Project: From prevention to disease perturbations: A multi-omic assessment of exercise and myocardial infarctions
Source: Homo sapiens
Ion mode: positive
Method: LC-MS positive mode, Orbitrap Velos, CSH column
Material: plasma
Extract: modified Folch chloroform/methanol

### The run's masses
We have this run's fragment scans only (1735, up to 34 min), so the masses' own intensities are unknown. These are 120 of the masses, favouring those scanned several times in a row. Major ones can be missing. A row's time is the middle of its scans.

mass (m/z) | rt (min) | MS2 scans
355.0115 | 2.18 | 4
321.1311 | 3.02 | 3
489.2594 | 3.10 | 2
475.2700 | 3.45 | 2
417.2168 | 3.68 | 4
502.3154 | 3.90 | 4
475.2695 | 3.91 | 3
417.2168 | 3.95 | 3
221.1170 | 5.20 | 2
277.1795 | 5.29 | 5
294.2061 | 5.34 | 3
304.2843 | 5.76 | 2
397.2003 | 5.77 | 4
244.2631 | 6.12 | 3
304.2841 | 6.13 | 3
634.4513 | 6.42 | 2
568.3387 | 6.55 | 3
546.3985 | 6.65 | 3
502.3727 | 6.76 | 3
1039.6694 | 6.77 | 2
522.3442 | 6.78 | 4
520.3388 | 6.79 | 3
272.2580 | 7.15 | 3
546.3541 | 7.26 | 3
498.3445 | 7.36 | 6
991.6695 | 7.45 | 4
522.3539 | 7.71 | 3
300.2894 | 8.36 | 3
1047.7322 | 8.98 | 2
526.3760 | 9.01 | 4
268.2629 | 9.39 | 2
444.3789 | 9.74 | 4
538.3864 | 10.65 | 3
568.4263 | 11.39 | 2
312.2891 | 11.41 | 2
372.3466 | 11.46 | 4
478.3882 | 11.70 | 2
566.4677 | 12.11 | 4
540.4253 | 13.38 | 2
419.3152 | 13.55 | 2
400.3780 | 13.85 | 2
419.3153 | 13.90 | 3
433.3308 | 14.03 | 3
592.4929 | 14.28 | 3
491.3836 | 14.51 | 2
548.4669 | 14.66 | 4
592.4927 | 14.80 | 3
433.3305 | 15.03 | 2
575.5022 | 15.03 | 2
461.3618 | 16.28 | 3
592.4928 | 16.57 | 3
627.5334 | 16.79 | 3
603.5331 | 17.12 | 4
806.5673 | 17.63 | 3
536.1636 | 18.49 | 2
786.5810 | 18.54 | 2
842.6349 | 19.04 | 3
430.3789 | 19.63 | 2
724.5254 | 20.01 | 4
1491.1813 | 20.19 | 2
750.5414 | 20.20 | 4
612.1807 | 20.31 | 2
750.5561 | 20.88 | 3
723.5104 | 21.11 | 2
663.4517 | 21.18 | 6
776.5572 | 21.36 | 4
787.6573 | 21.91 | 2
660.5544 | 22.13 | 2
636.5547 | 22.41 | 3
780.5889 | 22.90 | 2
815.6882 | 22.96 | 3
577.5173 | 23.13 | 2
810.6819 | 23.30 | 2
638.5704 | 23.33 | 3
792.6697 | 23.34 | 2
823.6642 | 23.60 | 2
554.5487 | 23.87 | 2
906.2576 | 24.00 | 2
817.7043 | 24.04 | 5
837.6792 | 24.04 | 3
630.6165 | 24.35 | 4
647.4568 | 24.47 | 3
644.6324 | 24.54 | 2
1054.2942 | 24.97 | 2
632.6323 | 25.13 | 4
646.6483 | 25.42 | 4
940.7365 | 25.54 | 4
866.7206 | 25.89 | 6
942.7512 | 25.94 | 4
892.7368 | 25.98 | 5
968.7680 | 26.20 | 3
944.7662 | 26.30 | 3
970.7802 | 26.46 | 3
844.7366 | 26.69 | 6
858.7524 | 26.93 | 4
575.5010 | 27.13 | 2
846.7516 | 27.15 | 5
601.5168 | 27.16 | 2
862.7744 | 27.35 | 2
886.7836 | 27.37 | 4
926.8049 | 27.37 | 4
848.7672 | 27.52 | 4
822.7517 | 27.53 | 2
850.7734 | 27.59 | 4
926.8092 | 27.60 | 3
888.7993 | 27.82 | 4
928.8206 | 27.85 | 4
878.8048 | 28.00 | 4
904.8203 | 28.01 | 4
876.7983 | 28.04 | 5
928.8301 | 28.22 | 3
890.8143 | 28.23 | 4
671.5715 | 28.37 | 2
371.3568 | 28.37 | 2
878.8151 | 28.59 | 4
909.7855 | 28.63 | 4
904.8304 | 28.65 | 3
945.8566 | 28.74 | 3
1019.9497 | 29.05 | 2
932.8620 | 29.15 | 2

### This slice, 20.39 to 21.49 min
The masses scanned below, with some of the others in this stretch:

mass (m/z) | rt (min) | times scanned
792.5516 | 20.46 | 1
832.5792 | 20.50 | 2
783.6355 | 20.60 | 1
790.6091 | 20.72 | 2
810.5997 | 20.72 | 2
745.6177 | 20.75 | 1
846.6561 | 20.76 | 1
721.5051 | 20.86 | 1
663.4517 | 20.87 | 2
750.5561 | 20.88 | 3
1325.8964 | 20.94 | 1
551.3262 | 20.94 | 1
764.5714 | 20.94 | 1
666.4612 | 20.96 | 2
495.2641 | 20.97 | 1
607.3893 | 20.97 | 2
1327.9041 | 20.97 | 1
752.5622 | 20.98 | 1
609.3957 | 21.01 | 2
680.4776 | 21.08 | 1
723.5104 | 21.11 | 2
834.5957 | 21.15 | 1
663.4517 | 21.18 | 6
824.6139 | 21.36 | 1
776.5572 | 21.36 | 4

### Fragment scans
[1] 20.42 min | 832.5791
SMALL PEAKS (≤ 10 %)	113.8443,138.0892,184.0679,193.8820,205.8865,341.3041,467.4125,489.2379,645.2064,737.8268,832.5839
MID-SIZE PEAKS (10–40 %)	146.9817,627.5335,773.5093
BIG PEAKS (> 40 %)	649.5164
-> A weak lead: PC 38:4, C46H84NO8P, [M+Na]+. Confidence 0.50.
Peak formulas, by exact mass: 146.9817 = C2H5NaO4P+; 341.3041 = C21H41O3+; 773.5093 = C43H75NaO8P+ loss of C3H9N; 832.5839 = precursor

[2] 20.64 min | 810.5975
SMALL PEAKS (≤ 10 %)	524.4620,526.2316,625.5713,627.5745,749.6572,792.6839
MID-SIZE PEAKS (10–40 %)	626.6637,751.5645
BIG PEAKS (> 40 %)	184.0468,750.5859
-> Composition C46H85NO8P+; not identified further. This scan alone may not settle the call.

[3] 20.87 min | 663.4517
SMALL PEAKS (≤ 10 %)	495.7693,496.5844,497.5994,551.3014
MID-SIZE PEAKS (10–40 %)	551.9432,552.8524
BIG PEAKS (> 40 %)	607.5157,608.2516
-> Composition C42H64O4P+; not identified further. This scan alone may not settle the call. Some main peaks are unassigned, so the spectrum may be mixed.

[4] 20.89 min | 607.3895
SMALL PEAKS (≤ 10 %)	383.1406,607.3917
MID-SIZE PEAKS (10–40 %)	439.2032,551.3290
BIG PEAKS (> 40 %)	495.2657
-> Likely formula C38H55O4P ([M+H]+, ion C38H56O4P+). Confidence 0.88.
Peak formulas, by exact mass: 439.2032 = C26H32O4P+; 495.2657 = C30H40O4P+; 551.3290 = C34H48O4P+ loss of C4H8; 607.3917 = precursor
Chance of each structure for C38H55O4P [M+H]+: CC(C)(C)c1ccc(OP(=O)(Oc2ccc(C(C)(C)C)cc2C(C)(C)C)Oc2ccc(C(C)(C)C)cc2C(C)(C)C)cc1 (in silico), p=0.16; (2-tert-butylphenyl) bis(2,4-ditert-butylphenyl) phosphate, CC(C)(C)c1ccc(OP(=O)(Oc2ccccc2C(C)(C)C)Oc2ccc(C(C)(C)C)cc2C(C)(C)C)c(C(C)(C)C)c1, p=0.04; not listed, p=0.80

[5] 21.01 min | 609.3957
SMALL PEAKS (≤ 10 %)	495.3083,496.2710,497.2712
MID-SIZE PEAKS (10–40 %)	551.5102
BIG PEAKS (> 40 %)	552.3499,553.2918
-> Likely formula C38H55O4P ([M+H]+, ion C38H56O4P+). The selected precursor is its M+2 isotope peak. Confidence 0.78.

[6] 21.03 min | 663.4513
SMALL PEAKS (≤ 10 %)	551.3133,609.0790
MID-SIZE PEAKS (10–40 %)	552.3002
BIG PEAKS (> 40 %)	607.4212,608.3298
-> Composition C42H64O4P+; not identified further. This scan alone may not settle the call. Some main peaks are unassigned, so the spectrum may be mixed.

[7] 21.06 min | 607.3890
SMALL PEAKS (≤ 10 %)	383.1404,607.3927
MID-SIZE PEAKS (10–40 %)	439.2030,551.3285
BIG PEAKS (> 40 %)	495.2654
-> Likely formula C38H55O4P ([M+H]+, ion C38H56O4P+). Confidence 0.88.
Peak formulas, by exact mass: 439.2030 = C26H32O4P+; 495.2654 = C30H40O4P+; 551.3285 = C34H48O4P+ loss of C4H8; 607.3927 = precursor
Chance of each structure for C38H55O4P [M+H]+: CC(C)(C)c1ccc(OP(=O)(Oc2ccc(C(C)(C)C)cc2C(C)(C)C)Oc2ccc(C(C)(C)C)cc2C(C)(C)C)cc1 (in silico), p=0.16; (2-tert-butylphenyl) bis(2,4-ditert-butylphenyl) phosphate, CC(C)(C)c1ccc(OP(=O)(Oc2ccccc2C(C)(C)C)Oc2ccc(C(C)(C)C)cc2C(C)(C)C)c(C(C)(C)C)c1, p=0.04; not listed, p=0.80

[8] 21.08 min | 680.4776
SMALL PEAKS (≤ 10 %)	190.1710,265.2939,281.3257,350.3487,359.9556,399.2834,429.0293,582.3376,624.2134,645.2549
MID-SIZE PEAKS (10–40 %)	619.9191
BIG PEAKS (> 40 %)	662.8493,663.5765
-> Ion formula probably C42H67NO4P+. Another ion of the same compound would help confirm this. Some main peaks are unassigned, so the spectrum may be mixed.

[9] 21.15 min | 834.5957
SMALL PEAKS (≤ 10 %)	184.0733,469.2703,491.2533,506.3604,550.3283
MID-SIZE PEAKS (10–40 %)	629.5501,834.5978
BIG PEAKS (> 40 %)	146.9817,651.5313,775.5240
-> Ion formula probably C46H86NNaO8P+. Confidence 0.59. Likely class: Glycerophospholipids.
Peak formulas, by exact mass: 146.9817 = C2H5NaO4P+; 775.5240 = C43H77NaO8P+ loss of C3H9N; 834.5978 = precursor

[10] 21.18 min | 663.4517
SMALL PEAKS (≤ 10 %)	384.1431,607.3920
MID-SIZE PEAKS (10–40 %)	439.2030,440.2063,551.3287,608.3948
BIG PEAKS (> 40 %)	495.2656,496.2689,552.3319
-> [M+H]+ of C42H63O4P, probably Tris(2,4-di-tert-butylphenyl)phosphate, CC(C)(C)c1ccc(OP(=O)(Oc2ccc(C(C)(C)C)cc2C(C)(C)C)Oc2ccc(C(C)(C)C)cc2C(C)(C)C)c(C(C)(C)C)c1.

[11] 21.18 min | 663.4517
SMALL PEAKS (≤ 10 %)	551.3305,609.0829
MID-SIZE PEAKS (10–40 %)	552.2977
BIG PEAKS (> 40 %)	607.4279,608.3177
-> Composition C42H64O4P+; not identified further. This scan alone may not settle the call. Some main peaks are unassigned, so the spectrum may be mixed.

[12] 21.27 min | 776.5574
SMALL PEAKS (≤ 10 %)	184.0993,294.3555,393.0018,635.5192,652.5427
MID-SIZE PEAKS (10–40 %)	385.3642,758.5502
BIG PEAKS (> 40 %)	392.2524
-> Ion formula probably C45H79NO7P+. This scan alone may not settle the call.

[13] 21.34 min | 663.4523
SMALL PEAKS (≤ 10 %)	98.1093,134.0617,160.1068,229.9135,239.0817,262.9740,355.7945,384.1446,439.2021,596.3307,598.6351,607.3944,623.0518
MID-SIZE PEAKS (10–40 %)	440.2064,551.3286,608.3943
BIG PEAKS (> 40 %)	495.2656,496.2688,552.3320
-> [M+H]+ of C42H63O4P, probably Tris(2,4-di-tert-butylphenyl)phosphate, CC(C)(C)c1ccc(OP(=O)(Oc2ccc(C(C)(C)C)cc2C(C)(C)C)Oc2ccc(C(C)(C)C)cc2C(C)(C)C)c(C(C)(C)C)c1.

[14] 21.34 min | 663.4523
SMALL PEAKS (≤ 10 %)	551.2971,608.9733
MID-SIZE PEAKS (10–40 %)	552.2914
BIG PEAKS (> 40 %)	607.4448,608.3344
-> Composition C42H64O4P+; not identified further. This scan alone may not settle the call. Some main peaks are unassigned, so the spectrum may be mixed.

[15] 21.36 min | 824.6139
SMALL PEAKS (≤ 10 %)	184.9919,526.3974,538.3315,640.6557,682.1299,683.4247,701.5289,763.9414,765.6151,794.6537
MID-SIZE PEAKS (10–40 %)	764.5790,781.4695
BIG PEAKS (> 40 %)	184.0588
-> Ion formula probably C47H87NO8P+.

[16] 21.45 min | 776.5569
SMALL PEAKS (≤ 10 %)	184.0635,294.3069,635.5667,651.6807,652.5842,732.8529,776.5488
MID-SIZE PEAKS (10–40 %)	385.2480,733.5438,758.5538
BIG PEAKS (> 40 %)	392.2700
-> Likely formula C45H78NO7P ([M+H]+, ion C45H79NO7P+). This scan alone may not settle the call. Confidence 0.74.

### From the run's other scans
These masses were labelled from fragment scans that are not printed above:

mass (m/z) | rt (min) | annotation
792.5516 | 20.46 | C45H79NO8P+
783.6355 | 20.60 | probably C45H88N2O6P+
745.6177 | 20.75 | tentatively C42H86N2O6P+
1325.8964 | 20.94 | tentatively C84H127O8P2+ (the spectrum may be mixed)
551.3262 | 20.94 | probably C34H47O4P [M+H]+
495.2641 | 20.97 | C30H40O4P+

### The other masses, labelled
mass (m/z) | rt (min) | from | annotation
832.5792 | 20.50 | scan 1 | tentatively PC 38:4, C46H84NO8P [M+Na]+
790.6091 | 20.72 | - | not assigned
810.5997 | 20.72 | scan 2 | probably C46H85NO8P+
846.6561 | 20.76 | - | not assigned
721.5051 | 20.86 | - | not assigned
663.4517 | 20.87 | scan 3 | probably C42H64O4P+ (the spectrum may be mixed)
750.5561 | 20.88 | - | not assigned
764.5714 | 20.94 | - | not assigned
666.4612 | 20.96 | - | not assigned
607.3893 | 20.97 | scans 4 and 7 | probably C38H55O4P [M+H]+
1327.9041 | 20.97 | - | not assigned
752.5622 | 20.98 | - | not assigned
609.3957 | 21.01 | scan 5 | perhaps an isotope peak of C38H56O4P+
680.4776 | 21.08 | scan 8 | tentatively C42H67NO4P+ (the spectrum may be mixed)
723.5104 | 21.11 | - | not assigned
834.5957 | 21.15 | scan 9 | tentatively C46H86NNaO8P+
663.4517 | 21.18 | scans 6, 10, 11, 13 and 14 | likely Tris(2,4-di-tert-butylphenyl)phosphate, C42H63O4P [M+H]+, usually a lab contaminant
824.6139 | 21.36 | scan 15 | tentatively C47H87NO8P+
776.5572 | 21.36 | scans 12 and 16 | probably C45H78NO7P [M+H]+